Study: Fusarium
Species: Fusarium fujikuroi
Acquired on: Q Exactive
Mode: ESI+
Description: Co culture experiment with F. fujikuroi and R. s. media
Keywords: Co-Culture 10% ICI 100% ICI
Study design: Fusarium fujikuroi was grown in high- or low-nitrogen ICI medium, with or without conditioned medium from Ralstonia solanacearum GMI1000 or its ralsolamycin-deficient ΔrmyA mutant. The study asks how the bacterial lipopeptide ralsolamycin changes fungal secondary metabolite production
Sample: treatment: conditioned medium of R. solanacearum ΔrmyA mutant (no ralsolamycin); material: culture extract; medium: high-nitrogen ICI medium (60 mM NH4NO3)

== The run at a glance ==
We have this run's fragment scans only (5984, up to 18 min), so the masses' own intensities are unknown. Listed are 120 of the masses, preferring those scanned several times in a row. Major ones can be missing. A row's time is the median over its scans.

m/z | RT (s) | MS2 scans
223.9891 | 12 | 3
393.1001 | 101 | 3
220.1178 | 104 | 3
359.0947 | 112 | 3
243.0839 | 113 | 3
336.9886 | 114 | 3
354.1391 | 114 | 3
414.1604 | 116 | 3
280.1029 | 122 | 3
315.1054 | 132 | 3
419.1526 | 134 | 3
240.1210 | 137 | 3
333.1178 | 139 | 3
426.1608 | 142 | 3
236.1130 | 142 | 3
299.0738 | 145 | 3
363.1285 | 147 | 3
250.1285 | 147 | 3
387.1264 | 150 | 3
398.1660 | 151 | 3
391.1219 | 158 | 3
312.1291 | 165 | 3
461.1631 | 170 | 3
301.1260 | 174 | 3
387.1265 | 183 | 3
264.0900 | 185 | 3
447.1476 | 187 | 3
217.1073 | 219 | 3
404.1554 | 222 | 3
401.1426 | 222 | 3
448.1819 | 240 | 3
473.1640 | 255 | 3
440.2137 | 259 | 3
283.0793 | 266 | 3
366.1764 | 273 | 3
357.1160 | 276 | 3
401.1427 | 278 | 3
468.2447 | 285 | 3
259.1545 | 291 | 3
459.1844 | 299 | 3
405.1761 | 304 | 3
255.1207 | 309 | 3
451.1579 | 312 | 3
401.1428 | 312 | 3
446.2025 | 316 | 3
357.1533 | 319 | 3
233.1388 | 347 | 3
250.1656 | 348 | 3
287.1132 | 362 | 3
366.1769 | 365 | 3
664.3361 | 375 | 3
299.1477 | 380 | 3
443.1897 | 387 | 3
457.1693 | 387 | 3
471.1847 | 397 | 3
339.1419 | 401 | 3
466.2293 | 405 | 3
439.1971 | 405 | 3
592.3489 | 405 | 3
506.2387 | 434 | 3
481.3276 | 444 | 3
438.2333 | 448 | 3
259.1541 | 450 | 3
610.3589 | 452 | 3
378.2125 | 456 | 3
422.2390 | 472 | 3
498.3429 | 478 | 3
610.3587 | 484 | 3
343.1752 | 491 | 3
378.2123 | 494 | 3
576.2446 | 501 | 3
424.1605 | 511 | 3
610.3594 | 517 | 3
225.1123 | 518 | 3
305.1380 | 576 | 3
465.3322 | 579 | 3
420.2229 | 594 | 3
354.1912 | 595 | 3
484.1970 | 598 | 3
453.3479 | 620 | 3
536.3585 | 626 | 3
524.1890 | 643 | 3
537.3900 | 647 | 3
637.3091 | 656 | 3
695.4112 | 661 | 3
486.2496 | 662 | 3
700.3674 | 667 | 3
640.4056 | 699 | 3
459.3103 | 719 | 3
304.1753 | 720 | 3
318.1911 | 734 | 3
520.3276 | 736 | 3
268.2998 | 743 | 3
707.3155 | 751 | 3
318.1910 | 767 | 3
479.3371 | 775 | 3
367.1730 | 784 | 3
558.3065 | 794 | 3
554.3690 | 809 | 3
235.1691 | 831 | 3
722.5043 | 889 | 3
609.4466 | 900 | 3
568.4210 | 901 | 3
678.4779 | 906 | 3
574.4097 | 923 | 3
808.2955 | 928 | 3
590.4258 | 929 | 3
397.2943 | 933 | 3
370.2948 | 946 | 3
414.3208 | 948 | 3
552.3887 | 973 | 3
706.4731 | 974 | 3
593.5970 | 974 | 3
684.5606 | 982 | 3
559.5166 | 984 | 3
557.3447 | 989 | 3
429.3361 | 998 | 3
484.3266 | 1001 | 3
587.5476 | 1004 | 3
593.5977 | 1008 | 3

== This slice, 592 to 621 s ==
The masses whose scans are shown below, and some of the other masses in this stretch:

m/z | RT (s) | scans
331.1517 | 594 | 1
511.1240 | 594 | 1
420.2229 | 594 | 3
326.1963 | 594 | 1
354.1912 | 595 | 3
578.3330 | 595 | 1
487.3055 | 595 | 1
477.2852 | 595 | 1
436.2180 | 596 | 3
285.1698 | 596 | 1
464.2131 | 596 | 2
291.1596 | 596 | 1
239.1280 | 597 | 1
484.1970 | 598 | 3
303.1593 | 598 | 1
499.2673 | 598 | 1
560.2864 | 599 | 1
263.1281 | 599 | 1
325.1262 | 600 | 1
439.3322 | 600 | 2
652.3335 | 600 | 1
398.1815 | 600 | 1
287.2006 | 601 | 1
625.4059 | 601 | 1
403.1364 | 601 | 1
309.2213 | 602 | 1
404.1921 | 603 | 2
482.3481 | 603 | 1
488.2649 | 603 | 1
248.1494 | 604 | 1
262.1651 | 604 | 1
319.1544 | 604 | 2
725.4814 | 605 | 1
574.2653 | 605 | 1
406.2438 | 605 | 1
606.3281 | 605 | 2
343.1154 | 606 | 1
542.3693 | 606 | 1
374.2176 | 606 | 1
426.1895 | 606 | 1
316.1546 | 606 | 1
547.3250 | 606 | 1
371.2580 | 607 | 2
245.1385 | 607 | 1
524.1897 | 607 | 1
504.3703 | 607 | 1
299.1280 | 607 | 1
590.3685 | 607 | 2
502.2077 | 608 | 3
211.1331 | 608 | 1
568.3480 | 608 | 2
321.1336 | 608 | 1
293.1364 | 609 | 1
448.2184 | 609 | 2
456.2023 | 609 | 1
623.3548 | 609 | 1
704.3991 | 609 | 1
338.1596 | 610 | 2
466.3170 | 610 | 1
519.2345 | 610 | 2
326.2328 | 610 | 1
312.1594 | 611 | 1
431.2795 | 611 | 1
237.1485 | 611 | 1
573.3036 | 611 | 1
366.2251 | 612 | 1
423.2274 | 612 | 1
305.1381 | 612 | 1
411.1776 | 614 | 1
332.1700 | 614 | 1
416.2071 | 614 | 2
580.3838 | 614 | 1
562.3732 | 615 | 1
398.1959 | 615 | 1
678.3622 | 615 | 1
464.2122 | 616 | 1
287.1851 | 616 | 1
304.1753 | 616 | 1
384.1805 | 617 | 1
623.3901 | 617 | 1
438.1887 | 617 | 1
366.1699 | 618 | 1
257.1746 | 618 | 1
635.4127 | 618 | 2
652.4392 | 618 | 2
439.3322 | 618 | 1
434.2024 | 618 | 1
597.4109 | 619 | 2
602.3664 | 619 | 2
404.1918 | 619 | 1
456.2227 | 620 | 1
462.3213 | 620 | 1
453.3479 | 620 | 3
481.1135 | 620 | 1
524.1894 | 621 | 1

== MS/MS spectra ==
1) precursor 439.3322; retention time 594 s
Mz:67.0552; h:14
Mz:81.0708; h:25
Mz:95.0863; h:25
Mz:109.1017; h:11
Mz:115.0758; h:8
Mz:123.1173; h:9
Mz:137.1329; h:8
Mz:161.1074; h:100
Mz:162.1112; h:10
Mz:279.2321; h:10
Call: Best ion formula, uncertain: C28H43N2O2+. (p = 0.50).
Fragment ions:
  67.0552 = C5H7+
  81.0708 = C6H9+
  95.0863 = C7H11+
  109.1017 = C8H13+
  115.0758 = C6H11O2+
  123.1173 = C9H15+
  137.1329 = C10H17+
  161.1074 = C10H13N2+
  279.2321 = C18H31O2+

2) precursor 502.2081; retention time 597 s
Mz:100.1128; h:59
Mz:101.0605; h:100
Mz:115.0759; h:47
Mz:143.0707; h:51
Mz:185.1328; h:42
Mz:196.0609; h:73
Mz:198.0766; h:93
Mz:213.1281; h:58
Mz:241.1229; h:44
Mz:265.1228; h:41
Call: Likely formula C26H31NO9 ([M+H]+, ion C26H32NO9+). A better scan would help confirm this. (p = 0.89).
Fragment ions:
  100.1128 = C6H14N+
  101.0605 = C5H9O2+
  115.0759 = C6H11O2+
  185.1328 = C14H17+
  196.0609 = C9H10NO4+
  198.0766 = C9H12NO4+
  213.1281 = C15H17O+
  241.1229 = C16H17O2+
  265.1228 = C18H17O2+

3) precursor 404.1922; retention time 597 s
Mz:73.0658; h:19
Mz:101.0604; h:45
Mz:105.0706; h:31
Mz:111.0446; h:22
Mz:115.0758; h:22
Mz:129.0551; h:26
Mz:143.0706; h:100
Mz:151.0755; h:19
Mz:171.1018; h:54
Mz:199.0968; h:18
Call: Candidate ion formulas, none certain: C18H30NO9+ 0.64. Under C18H30NO9+: peaks explained: 199.0968 C10H15O4+, 171.1018 C9H15O3+, 151.0755 C9H11O2+, 129.0551 C6H9O3+, 115.0758 C6H11O2+, 111.0446 C6H7O2+, 105.0706 C8H9+, 101.0604 C5H9O2+, 73.0658 C4H9O+.

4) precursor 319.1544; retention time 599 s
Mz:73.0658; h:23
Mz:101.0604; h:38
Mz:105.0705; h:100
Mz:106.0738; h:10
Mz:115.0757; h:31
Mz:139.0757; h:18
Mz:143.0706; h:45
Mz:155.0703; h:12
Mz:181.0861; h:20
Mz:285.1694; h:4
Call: Candidate ion formulas, none certain: C18H23O5+ 0.81. The first would be C18H22O5 as [M+H]+. Under C18H23O5+: assigned ions: 181.0861 C10H13O3+, 155.0703 C8H11O3+, 139.0757 C8H11O2+, 115.0757 C6H11O2+, 105.0705 C8H9+, 101.0604 C5H9O2+, 73.0658 C4H9O+.

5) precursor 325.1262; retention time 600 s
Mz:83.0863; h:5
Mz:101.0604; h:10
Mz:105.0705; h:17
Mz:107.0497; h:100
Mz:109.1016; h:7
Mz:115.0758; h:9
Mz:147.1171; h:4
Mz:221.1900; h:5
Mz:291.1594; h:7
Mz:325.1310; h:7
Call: Likely formula C14H22O7 ([M+Na]+, ion C14H22NaO7+). A better scan would help confirm this. (p = 0.82).
Fragment ions:
  83.0863 = C6H11+
  101.0604 = C5H9O2+
  105.0705 = C8H9+
  107.0497 = C7H7O+
  109.1016 = C8H13+
  115.0758 = C6H11O2+
  147.1171 = C11H15+

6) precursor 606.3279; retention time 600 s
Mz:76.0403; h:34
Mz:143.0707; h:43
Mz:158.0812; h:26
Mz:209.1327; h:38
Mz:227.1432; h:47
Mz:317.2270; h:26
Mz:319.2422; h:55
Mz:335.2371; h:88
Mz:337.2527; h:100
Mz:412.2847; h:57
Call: Best ion formula, uncertain: C32H48NO10+. (p = 0.52).
Fragment ions:
  76.0403 = C2H6NO2+
  158.0812 = C7H12NO3+
  209.1327 = C16H17+
  227.1432 = C16H19O+
  317.2270 = C24H29+
  319.2422 = C24H31+
  335.2371 = C24H31O+
  337.2527 = C24H33O+
  412.2847 = C26H38NO3+

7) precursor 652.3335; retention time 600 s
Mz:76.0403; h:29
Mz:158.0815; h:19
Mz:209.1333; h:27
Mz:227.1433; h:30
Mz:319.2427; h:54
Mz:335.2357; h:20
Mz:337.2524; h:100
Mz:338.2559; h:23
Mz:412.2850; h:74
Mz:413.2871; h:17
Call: Candidate ion formulas, none certain: C33H50NO12+ 0.37. Small ions: 76.0403 C2H6NO2+.

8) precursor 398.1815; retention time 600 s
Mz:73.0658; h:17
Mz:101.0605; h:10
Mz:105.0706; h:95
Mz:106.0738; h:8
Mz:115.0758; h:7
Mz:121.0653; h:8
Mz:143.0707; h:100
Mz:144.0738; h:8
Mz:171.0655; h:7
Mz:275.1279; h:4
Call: Candidate ion formulas, none certain: C19H28NO8+ 0.57. The first would be C19H24O8 as [M+NH4]+. Under C19H28NO8+: assigned ions: 275.1279 C16H19O4+, 171.0655 C8H11O4+, 121.0653 C8H9O+, 115.0758 C6H11O2+, 105.0706 C8H9+, 101.0605 C5H9O2+, 73.0658 C4H9O+.

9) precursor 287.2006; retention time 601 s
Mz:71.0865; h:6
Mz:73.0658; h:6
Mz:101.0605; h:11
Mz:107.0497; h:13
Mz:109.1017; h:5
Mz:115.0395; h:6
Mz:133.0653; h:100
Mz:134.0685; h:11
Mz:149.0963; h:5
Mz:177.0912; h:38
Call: Ion formula C19H27O2+; adduct and structure open. (p = 1.00).
Fragment ions:
  71.0865 = C5H11+
  73.0658 = C4H9O+
  101.0605 = C5H9O2+
  107.0497 = C7H7O+
  109.1017 = C8H13+
  133.0653 = C9H9O+
  149.0963 = C10H13O+
  177.0912 = C11H13O2+

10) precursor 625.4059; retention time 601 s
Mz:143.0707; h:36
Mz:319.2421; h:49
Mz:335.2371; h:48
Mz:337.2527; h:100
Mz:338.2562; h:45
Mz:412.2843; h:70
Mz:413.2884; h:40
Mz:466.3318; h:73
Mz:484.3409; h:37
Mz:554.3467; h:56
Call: Likely formula C33H53NO9 ([M+NH4]+, ion C33H57N2O9+). (p = 0.73).
Fragment ions:
  319.2421 = C24H31+
  335.2371 = C24H31O+
  337.2527 = C24H33O+
  412.2843 = C23H40O6+•
  413.2884 = C18H41N2O8+
  466.3318 = C30H44NO3+

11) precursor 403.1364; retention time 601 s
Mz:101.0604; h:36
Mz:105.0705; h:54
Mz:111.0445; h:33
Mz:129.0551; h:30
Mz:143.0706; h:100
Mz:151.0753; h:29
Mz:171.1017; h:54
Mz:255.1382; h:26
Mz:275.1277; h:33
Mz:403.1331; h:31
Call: Best ion formula, uncertain: C19H24NaO8+. (p = 0.53).
Fragment ions:
  101.0604 = C5H9O2+
  105.0705 = C8H9+
  111.0445 = C6H7O2+
  129.0551 = C6H9O3+
  151.0753 = C9H11O2+
  171.1017 = C9H15O3+

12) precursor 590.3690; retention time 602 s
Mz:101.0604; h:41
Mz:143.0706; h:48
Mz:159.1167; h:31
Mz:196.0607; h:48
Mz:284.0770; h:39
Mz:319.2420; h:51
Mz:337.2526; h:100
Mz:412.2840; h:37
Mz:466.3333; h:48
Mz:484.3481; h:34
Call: Likely formula C33H51NO8 ([M+H]+, ion C33H52NO8+). (p = 0.85).
Fragment ions:
  101.0604 = C5H9O2+
  159.1167 = C12H15+
  196.0607 = C9H10NO4+
  284.0770 = C12H14NO7+
  319.2420 = C24H31+
  337.2526 = C24H33O+
  466.3333 = C30H44NO3+

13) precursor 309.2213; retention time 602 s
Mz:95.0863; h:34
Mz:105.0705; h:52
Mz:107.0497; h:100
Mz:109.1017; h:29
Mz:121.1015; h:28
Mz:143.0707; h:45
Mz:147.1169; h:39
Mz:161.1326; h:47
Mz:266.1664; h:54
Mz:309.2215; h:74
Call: Candidate ion formulas, none certain: C22H29O+ 0.78. Under C22H29O+: fragment formulas: 161.1326 C12H17+, 147.1169 C11H15+, 121.1015 C9H13+, 109.1017 C8H13+, 107.0497 C7H7O+, 105.0705 C8H9+, 95.0863 C7H11+.

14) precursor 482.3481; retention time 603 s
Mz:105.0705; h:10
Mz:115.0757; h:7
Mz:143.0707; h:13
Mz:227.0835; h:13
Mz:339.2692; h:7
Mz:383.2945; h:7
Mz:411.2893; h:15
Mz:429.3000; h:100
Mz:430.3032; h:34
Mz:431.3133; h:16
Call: Likely formula C27H44O6 ([M+NH4]+, ion C27H48NO6+). (p = 0.86). Likely class: Steroids and steroid derivatives.
Fragment ions:
  105.0705 = C8H9+
  115.0757 = C6H11O2+
  339.2692 = C24H35O+
  383.2945 = C26H39O2+
  411.2893 = C27H39O3+
  429.3000 = C27H41O4+ (loss of 2 H2O + NH3)

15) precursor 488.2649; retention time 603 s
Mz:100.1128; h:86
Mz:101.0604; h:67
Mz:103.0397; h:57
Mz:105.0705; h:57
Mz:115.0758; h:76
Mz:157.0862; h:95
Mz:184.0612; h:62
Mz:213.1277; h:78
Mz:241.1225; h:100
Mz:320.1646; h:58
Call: Likely formula C27H37NO7 ([M+H]+, ion C27H38NO7+). (p = 0.80).
Fragment ions:
  100.1128 = C6H14N+
  101.0604 = C5H9O2+
  103.0397 = C4H7O3+
  105.0705 = C8H9+
  115.0758 = C6H11O2+
  157.0862 = C8H13O3+
  184.0612 = C8H10NO4+
  213.1277 = C15H17O+
  241.1225 = C16H17O2+
  320.1646 = C18H24O5+•

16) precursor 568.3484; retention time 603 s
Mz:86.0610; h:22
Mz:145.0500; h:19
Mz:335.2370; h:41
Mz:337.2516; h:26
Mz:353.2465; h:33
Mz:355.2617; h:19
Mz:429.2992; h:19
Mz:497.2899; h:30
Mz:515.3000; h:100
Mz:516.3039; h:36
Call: Best ion formula, uncertain: C30H50NO9+. (p = 0.72).
Fragment ions:
  145.0500 = C6H9O4+
  429.2992 = C27H41O4+
  497.2899 = C30H41O6+
  515.3000 = C30H43O7+ (loss of 2 H2O + NH3)

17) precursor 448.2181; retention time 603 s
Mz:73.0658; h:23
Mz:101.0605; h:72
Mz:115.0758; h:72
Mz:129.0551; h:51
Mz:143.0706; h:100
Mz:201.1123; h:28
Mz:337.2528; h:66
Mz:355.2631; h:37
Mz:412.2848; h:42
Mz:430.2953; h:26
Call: Likely formula C20H30O10 ([M+NH4]+, ion C20H34NO10+). (p = 0.88). Likely class: Carboxylic acids and derivatives.
Fragment ions:
  73.0658 = C4H9O+
  101.0605 = C5H9O2+
  115.0758 = C6H11O2+
  129.0551 = C6H9O3+
  201.1123 = C10H17O4+

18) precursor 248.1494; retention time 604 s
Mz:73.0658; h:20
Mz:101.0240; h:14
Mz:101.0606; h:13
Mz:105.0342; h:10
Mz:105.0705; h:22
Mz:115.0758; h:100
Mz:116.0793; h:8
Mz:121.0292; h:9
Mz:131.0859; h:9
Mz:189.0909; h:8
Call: Likely formula C11H18O5 ([M+NH4]+, ion C11H22NO5+). (p = 0.85).
Fragment ions:
  73.0658 = C4H9O+
  101.0240 = C4H5O3+
  101.0606 = C5H9O2+
  105.0342 = C7H5O+
  105.0705 = C8H9+
  115.0758 = C6H11O2+
  121.0292 = C7H5O2+
  131.0859 = C10H11+

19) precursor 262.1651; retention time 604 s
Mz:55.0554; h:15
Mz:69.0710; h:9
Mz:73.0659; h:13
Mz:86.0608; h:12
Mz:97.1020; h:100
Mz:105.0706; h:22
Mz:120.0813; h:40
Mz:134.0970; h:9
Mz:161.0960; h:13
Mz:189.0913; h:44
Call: Ion formula C12H24NO5+; adduct and structure open. (p = 0.91).
Fragment ions:
  55.0554 = C4H7+
  69.0710 = C5H9+
  73.0659 = C4H9O+
  97.1020 = C7H13+
  105.0706 = C8H9+
  161.0960 = C11H13O+

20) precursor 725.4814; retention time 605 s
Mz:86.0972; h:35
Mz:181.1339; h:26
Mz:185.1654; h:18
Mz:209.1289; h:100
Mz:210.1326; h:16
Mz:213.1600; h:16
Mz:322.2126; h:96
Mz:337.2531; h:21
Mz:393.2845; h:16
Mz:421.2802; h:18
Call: Small ions: 86.0972 C5H12N+. Commonly read as 86.0972 (leucine or isoleucine immonium), though other structures fit.

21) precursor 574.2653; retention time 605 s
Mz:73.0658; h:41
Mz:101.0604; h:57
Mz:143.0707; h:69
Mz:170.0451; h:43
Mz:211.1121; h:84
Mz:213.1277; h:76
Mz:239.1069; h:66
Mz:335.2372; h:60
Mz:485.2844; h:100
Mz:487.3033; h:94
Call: Likely formula C30H39NO10 ([M+H]+, ion C30H40NO10+). (p = 0.82).
Fragment ions:
  73.0658 = C4H9O+
  101.0604 = C5H9O2+
  170.0451 = C7H8NO4+
  211.1121 = C15H15O+
  213.1277 = C15H17O+
  239.1069 = C16H15O2+
  335.2372 = C24H31O+

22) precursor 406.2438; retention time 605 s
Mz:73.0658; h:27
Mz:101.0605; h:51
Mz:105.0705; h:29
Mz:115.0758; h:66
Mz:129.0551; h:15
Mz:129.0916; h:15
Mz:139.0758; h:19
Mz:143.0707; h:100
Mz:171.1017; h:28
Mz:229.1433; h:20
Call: Likely formula C19H32O8 ([M+NH4]+, ion C19H36NO8+). (p = 0.95).
Fragment ions:
  73.0658 = C4H9O+
  101.0605 = C5H9O2+
  105.0705 = C8H9+
  115.0758 = C6H11O2+
  129.0551 = C6H9O3+
  129.0916 = C7H13O2+
  139.0758 = C8H11O2+
  171.1017 = C9H15O3+
  229.1433 = C12H21O4+

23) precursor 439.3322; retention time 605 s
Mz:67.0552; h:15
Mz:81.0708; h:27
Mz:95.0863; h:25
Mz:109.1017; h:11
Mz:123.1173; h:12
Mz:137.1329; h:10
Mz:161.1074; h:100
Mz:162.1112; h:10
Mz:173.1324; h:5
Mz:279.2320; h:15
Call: Best ion formula, uncertain: C28H43N2O2+. (p = 0.50).
Fragment ions:
  67.0552 = C5H7+
  81.0708 = C6H9+
  95.0863 = C7H11+
  109.1017 = C8H13+
  123.1173 = C9H15+
  137.1329 = C10H17+
  161.1074 = C10H13N2+
  173.1324 = C13H17+
  279.2320 = C18H31O2+

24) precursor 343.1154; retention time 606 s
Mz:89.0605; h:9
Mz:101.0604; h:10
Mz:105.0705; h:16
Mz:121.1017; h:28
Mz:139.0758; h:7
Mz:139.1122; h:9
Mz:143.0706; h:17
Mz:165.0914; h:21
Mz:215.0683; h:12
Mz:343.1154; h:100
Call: Likely formula C17H20O6 ([M+Na]+, ion C17H20NaO6+). Another ion of the same compound would help confirm this. (p = 0.77).
Fragment ions:
  89.0605 = C4H9O2+
  101.0604 = C5H9O2+
  105.0705 = C8H9+
  121.1017 = C9H13+
  139.0758 = C8H11O2+
  139.1122 = C9H15O+
  165.0914 = C10H13O2+
  215.0683 = C11H12NaO3+
  343.1154 = C17H20NaO6+ (precursor)

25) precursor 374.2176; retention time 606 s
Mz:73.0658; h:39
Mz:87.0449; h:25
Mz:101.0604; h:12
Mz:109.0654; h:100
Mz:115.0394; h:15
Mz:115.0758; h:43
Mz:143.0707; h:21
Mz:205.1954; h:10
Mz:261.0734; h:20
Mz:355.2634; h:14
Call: Candidate ion formulas, none certain: C18H32NO7+ 0.57. Under C18H32NO7+: peaks explained: 205.1954 C15H25+, 115.0758 C6H11O2+, 115.0394 C5H7O3+, 109.0654 C7H9O+, 101.0604 C5H9O2+, 87.0449 C4H7O2+, 73.0658 C4H9O+.

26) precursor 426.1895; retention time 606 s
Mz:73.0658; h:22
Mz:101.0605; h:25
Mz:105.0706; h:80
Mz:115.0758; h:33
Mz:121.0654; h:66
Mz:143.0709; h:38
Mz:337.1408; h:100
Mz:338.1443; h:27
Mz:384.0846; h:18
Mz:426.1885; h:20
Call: Likely formula C22H29NO6 ([M+Na]+, ion C22H29NNaO6+). A better scan would help confirm this. (p = 0.78).
Fragment ions:
  73.0658 = C4H9O+
  101.0605 = C5H9O2+
  105.0706 = C8H9+
  115.0758 = C6H11O2+
  121.0654 = C8H9O+
  337.1408 = C19H22NaO4+ (loss of C3H7NO2)
  426.1885 = C22H29NNaO6+ (precursor)

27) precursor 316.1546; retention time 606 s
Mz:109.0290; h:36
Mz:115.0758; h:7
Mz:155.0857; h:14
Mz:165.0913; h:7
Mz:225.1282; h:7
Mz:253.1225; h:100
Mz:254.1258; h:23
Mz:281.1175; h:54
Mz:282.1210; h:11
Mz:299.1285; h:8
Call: Likely formula C18H18O4 ([M+NH4]+, ion C18H22NO4+). (p = 0.98).
Fragment ions:
  109.0290 = C6H5O2+
  115.0758 = C6H11O2+
  155.0857 = C12H11+
  165.0913 = C10H13O2+
  225.1282 = C16H17O+ (loss of C2H5NO3)
  253.1225 = C17H17O2+ (loss of CH5NO2)
  281.1175 = C18H17O3+ (loss of H2O + NH3)
  299.1285 = C18H19O4+ (loss of NH3)

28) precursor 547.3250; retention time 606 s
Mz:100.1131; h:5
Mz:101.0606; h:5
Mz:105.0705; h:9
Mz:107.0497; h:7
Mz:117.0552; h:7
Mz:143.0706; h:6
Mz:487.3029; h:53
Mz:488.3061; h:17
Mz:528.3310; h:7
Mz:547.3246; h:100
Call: Likely formula C29H48O8 ([M+Na]+, ion C29H48NaO8+). A better scan would help confirm this. (p = 0.87).
Fragment ions:
  101.0606 = C5H9O2+
  105.0705 = C8H9+
  107.0497 = C7H7O+
  117.0552 = C5H9O3+
  487.3029 = C27H44NaO6+ (loss of C2H4O2)
  547.3246 = C29H48NaO8+ (precursor)

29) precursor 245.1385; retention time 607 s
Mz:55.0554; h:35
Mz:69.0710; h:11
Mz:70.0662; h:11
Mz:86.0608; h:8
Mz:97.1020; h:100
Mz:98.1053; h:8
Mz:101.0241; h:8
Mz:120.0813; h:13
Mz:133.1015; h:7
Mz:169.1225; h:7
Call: Small ions: 120.0813 C8H10N+, 101.0241 C4H5O3+, 97.1020 C7H13+, 86.0608 C4H8NO+, 70.0662 C4H8N+, 69.0710 C5H9+, 55.0554 C4H7+.

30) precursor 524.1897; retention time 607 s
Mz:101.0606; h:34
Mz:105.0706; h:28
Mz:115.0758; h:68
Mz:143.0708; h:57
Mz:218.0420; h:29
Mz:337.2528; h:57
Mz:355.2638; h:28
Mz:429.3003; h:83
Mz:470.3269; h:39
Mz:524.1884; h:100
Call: Best ion formula, uncertain: C26H31NNaO9+. Another ion of the same compound would help confirm this. (p = 0.71).
Fragment ions:
  101.0606 = C5H9O2+
  105.0706 = C8H9+
  115.0758 = C6H11O2+
  218.0420 = C9H9NNaO4+
  524.1884 = C26H31NNaO9+ (precursor)

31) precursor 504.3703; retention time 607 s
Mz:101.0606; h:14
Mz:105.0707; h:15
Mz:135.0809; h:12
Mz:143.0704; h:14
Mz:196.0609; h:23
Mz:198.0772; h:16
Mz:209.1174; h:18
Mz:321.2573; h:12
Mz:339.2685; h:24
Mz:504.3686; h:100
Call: Best ion formula, uncertain: C30H50NO5+. A better scan would help confirm this. (p = 0.74).
Fragment ions:
  101.0606 = C5H9O2+
  105.0707 = C8H9+
  135.0809 = C9H11O+
  196.0609 = C9H10NO4+
  198.0772 = C9H12NO4+
  209.1174 = C12H17O3+
  339.2685 = C24H35O+
  504.3686 = C30H50NO5+ (precursor)

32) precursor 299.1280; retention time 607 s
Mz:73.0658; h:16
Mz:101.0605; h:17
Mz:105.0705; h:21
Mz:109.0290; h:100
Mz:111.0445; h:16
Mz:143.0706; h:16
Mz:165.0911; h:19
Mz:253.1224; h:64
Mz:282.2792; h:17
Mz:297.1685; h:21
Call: Appears at about the same time as scan 27, and together they fit one molecule, C18H18O4, as [M+NH4]+ there and [M+H]+ here. The ion is then C18H19O4+.
Fragment ions:
  73.0658 = C4H9O+
  101.0605 = C5H9O2+
  105.0705 = C8H9+
  109.0290 = C6H5O2+
  111.0445 = C6H7O2+
  165.0911 = C10H13O2+
  253.1224 = C17H17O2+ (loss of CH2O2)

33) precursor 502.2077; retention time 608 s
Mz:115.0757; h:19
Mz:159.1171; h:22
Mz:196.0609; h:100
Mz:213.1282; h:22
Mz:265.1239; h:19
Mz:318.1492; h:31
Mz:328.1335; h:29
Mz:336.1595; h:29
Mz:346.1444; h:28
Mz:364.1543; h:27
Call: Best ion formula, uncertain: C26H32NO9+. (p = 0.56).
Fragment ions:
  115.0757 = C6H11O2+
  159.1171 = C12H15+
  196.0609 = C9H10NO4+
  213.1282 = C15H17O+
  265.1239 = C18H17O2+
  318.1492 = C21H20NO2+
  328.1335 = C19H20O5+•
  336.1595 = C21H22NO3+
  346.1444 = C19H22O6+•
  364.1543 = C22H22NO4+

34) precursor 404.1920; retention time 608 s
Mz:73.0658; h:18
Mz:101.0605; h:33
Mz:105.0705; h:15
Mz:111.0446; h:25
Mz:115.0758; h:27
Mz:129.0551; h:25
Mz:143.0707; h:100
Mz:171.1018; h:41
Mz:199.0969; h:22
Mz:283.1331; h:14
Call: Candidate ion formulas, none certain: C18H30NO9+ 0.67. Under C18H30NO9+: fragment formulas: 199.0969 C10H15O4+, 171.1018 C9H15O3+, 129.0551 C6H9O3+, 115.0758 C6H11O2+, 111.0446 C6H7O2+, 105.0705 C8H9+, 101.0605 C5H9O2+, 73.0658 C4H9O+.

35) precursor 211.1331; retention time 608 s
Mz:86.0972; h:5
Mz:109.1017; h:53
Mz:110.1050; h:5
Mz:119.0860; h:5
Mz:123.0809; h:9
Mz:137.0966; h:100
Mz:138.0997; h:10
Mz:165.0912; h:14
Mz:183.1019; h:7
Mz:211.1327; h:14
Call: Ion formula C12H19O3+; adduct and structure open. (p = 1.00).
Fragment ions:
  109.1017 = C8H13+
  119.0860 = C9H11+ (loss of C3H8O3)
  123.0809 = C8H11O+ (loss of C4H8O2)
  137.0966 = C9H13O+ (loss of C3H6O2)
  165.0912 = C10H13O2+ (loss of C2H6O)
  183.1019 = C10H15O3+ (loss of C2H4)
  211.1327 = C12H19O3+ (precursor)

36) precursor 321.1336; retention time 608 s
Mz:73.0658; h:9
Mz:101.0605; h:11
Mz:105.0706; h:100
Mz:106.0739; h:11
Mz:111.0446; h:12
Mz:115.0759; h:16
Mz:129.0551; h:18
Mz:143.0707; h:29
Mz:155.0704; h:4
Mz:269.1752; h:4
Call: Appears at about the same time as scan 24, and the two masses fit one molecule, C17H20O6, as [M+Na]+ there and [M+H]+ here. That would make the ion C17H21O6+.
Fragment ions:
  73.0658 = C4H9O+
  101.0605 = C5H9O2+
  105.0706 = C8H9+
  111.0446 = C6H7O2+
  115.0759 = C6H11O2+
  129.0551 = C6H9O3+
  155.0704 = C8H11O3+

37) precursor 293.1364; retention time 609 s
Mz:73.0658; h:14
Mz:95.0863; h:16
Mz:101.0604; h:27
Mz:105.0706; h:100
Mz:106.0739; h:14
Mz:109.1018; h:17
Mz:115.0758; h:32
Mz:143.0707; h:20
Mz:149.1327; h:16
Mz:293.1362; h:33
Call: Likely formula C14H22O5 ([M+Na]+, ion C14H22NaO5+). A better scan would help confirm this. (p = 0.86).
Fragment ions:
  73.0658 = C4H9O+
  95.0863 = C7H11+
  101.0604 = C5H9O2+
  105.0706 = C8H9+
  109.1018 = C8H13+
  115.0758 = C6H11O2+
  149.1327 = C11H17+
  293.1362 = C14H22NaO5+ (precursor)

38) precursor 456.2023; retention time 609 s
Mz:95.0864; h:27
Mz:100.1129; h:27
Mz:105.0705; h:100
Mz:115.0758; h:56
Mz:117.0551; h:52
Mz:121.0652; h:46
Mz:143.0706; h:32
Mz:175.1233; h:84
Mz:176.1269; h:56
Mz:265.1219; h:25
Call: Best ion formula, uncertain: C25H30NO7+. Another ion of the same compound would help confirm this. (p = 0.63).
Fragment ions:
  95.0864 = C7H11+
  100.1129 = C6H14N+
  105.0705 = C8H9+
  115.0758 = C6H11O2+
  117.0551 = C5H9O3+
  121.0652 = C8H9O+
  265.1219 = C18H17O2+

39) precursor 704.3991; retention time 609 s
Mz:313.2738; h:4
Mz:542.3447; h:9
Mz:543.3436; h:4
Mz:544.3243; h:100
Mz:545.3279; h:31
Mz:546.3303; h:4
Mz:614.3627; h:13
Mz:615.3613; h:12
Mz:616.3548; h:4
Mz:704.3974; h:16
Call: Level 4: C45H51F2N3O2 | [M+H]+.
Fragment ions:
  544.3243 = C38H42NO2+
  614.3627 = C43H46F2N+ (loss of C2H6N2O2)
  616.3548 = C41H44F2N3+ (loss of C4H8O2)

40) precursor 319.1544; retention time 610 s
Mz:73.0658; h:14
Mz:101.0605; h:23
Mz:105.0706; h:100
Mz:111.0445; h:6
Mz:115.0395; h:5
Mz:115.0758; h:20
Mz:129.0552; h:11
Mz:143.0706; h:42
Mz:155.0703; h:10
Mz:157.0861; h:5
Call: Best ion formula, uncertain: C18H23O5+. Another ion of the same compound would help confirm this. (p = 0.67).
Fragment ions:
  73.0658 = C4H9O+
  101.0605 = C5H9O2+
  105.0706 = C8H9+
  111.0445 = C6H7O2+
  115.0395 = C5H7O3+
  115.0758 = C6H11O2+
  129.0552 = C6H9O3+
  155.0703 = C8H11O3+
  157.0861 = C8H13O3+

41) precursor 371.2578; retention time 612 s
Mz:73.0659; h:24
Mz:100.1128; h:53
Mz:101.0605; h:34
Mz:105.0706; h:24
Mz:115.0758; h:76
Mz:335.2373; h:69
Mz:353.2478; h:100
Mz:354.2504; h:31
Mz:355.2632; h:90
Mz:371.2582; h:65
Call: Likely formula C24H38O5 ([M+H-2H2O]+, ion C24H35O3+). (p = 0.76). Likely class: Steroids and steroid derivatives.
Structure candidates for C24H38O5 [M+H-2H2O]+, most likely first:
  7-Ketodeoxycholic acid, CC(CCC(=O)O)C1CCC2C3C(=O)CC4CC(O)CCC4(C)C3CC(O)C12C (12%)
  something else (88%)
Fragment ions:
  73.0659 = C4H9O+
  101.0605 = C5H9O2+
  105.0706 = C8H9+
  115.0758 = C6H11O2+
  335.2373 = C24H31O+ (loss of 2 H2O)
  353.2478 = C24H33O2+ (loss of H2O)
  371.2582 = C24H35O3+ (precursor)

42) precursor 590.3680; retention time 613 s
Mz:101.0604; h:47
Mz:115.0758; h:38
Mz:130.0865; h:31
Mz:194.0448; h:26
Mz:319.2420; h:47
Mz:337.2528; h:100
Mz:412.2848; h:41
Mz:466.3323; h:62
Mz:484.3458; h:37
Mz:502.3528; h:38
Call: Likely formula C33H51NO8 ([M+H]+, ion C33H52NO8+). (p = 0.85). Likely class: Steroids and steroid derivatives.
Structure candidates for C33H51NO8 [M+H]+, most likely first:
  CC(CCC(=O)NCC(=O)O)C1CCC2C3C(=O)CC4CC(OC(=O)CCCCCC(=O)O)CCC4(C)C3CCC12C (in silico) (10%)
  something else (90%)
Fragment ions:
  101.0604 = C5H9O2+
  115.0758 = C6H11O2+
  130.0865 = C6H12NO2+
  194.0448 = C9H8NO4+
  319.2420 = C24H31+
  337.2528 = C24H33O+
  412.2848 = C26H38NO3+
  466.3323 = C30H44NO3+
  484.3458 = C30H46NO4+
  502.3528 = C30H48NO5+ (loss of C3H4O3)

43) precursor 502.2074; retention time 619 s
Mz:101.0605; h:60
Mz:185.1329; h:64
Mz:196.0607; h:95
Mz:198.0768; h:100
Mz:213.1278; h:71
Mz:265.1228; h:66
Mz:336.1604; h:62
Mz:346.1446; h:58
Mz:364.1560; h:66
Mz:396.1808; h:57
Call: Likely formula C26H31NO9 ([M+H]+, ion C26H32NO9+). A better scan would help confirm this. (p = 0.89).
Fragment ions:
  101.0605 = C5H9O2+
  185.1329 = C14H17+
  196.0607 = C9H10NO4+
  198.0768 = C9H12NO4+
  213.1278 = C15H17O+
  265.1228 = C18H17O2+
  336.1604 = C21H22NO3+
  346.1446 = C19H22O6+•
  364.1560 = C22H22NO4+
  396.1808 = C23H26NO5+

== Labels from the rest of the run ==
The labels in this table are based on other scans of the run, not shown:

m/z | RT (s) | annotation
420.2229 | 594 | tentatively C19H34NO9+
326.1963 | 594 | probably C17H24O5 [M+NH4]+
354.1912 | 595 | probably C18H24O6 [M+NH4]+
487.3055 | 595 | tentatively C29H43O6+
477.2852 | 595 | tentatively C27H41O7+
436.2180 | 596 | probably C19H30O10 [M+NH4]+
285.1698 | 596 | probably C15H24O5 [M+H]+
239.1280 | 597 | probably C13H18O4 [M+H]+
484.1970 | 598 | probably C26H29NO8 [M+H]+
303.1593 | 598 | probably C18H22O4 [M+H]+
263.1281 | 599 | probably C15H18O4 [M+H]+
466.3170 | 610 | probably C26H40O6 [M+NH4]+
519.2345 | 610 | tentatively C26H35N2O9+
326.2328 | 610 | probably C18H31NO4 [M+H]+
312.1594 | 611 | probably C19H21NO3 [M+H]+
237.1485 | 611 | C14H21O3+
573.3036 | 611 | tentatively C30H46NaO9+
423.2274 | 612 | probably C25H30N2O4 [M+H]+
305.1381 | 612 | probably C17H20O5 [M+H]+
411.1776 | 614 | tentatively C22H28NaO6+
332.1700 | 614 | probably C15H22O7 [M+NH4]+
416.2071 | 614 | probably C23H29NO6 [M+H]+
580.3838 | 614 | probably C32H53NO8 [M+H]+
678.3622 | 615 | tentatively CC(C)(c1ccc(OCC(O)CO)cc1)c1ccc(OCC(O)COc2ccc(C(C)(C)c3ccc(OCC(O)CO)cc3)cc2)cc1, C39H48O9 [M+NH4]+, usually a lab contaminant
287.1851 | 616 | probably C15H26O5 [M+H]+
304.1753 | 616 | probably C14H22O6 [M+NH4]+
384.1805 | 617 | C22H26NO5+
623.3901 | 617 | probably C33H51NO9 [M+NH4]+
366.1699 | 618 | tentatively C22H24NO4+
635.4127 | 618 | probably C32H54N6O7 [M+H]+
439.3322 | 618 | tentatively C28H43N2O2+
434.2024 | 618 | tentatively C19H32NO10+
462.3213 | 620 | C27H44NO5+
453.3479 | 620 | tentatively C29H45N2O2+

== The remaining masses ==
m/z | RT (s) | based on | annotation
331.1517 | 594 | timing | probably [M+Na]+ of the molecule that gives 326.1963 (C17H24O5)
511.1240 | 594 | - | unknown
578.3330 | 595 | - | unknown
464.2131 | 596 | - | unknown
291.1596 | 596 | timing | probably [M+H-H2O]+ of the molecule that gives 326.1963 (C17H24O5)
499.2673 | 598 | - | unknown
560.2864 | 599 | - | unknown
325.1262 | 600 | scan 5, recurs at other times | probably C14H22O7 [M+Na]+ (perhaps background, or a peak's tail)
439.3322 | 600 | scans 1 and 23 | tentatively C28H43N2O2+
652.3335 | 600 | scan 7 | unknown
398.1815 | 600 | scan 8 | unknown
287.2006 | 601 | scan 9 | C19H27O2+
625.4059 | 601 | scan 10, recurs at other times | probably C33H53NO9 [M+NH4]+ (perhaps background, or a peak's tail)
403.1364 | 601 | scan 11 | tentatively C19H24NaO8+
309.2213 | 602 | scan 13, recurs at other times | unknown (perhaps background, or a peak's tail)
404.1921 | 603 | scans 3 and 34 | unknown
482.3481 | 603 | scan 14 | probably C27H44O6 [M+NH4]+
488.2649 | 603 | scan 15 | probably C27H37NO7 [M+H]+
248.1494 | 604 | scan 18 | probably C11H18O5 [M+NH4]+
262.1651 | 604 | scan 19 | C12H24NO5+
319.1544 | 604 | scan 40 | tentatively C18H23O5+
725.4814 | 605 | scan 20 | unknown
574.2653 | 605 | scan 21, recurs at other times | probably C30H39NO10 [M+H]+ (perhaps background, or a peak's tail)
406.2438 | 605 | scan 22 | probably C19H32O8 [M+NH4]+
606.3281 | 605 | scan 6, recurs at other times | tentatively C32H48NO10+ (perhaps background, or a peak's tail)
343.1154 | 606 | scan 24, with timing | probably [M+Na]+ of the molecule that gives 321.1336 (C17H20O6)
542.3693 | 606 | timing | probably [M+NH4]+ of the molecule that gives 547.3250 (C29H48O8)
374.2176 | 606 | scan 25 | unknown
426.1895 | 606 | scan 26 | probably C22H29NO6 [M+Na]+
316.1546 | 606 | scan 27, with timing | probably [M+NH4]+ of the molecule that gives 299.1280 (C18H18O4)
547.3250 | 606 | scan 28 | probably C29H48O8 [M+Na]+
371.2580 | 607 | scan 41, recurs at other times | probably C24H38O5 [M+H-2H2O]+ (perhaps background, or a peak's tail)
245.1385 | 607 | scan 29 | unknown
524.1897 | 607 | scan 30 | tentatively C26H31NNaO9+
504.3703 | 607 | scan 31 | tentatively C30H50NO5+
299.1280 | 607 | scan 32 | probably C18H18O4 [M+H]+
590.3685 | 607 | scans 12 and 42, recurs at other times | probably C33H51NO8 [M+H]+ (perhaps background, or a peak's tail)
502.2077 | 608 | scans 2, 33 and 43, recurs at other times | probably C26H31NO9 [M+H]+ (perhaps background, or a peak's tail)
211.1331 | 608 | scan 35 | C12H19O3+
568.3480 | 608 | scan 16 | tentatively C30H50NO9+
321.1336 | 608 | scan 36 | probably C17H20O6 [M+H]+
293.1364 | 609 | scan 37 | probably C14H22O5 [M+Na]+
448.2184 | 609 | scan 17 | probably C20H30O10 [M+NH4]+
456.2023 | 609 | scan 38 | tentatively C25H30NO7+
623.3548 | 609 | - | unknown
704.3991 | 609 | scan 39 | probably C45H51F2N3O2 [M+H]+
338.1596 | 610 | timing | probably [M+NH4]+ of the molecule that gives 321.1336 (C17H20O6)
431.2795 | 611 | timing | probably [M+H-H2O]+ of the molecule that gives 466.3170 (C26H40O6)
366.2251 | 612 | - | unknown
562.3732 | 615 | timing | probably [M+H-H2O]+ of the molecule that gives 580.3838 (C32H53NO8)
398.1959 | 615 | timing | probably [M+H-H2O]+ of the molecule that gives 416.2071 (C23H29NO6)
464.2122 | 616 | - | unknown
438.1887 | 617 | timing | probably [M+Na]+ of the molecule that gives 416.2071 (C23H29NO6)
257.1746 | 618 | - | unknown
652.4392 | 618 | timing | probably [M+NH4]+ of the molecule that gives 635.4127 (C32H54N6O7)
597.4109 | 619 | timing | probably [M+NH4]+ of the molecule that gives 580.3838 (C32H53NO8)
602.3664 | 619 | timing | probably [M+Na]+ of the molecule that gives 580.3838 (C32H53NO8)
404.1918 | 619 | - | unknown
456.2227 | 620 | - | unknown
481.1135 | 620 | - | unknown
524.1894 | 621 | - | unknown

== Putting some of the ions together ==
- At 594 s, 3 masses probably come from one molecule, C17H24O5: 326.1963 [M+NH4]+, 331.1517 [M+Na]+ and 291.1596 [M+H-H2O]+.
- At 606 s, 2 masses probably come from one molecule, C29H48O8: 547.3250 [M+Na]+ and 542.3693 [M+NH4]+.
- At 607 s, 2 masses probably come from one molecule, C18H18O4: 299.1280 [M+H]+ and 316.1546 [M+NH4]+.
- At 608 s, 3 masses probably come from one molecule, C17H20O6: 321.1336 [M+H]+, 343.1154 [M+Na]+ and 338.1596 [M+NH4]+.
- At 610 s, 2 masses probably come from one molecule, C26H40O6: 466.3170 [M+NH4]+ and 431.2795 [M+H-H2O]+.
- At 614 s, 3 masses probably come from one molecule, C23H29NO6: 416.2071 [M+H]+, 438.1887 [M+Na]+ and 398.1959 [M+H-H2O]+.
- At 614 s, 4 masses probably come from one molecule, C32H53NO8: 580.3838 [M+H]+, 602.3664 [M+Na]+, 597.4109 [M+NH4]+ and 562.3732 [M+H-H2O]+.
- At 618 s, 2 masses probably come from one molecule, C32H54N6O7: 635.4127 [M+H]+ and 652.4392 [M+NH4]+.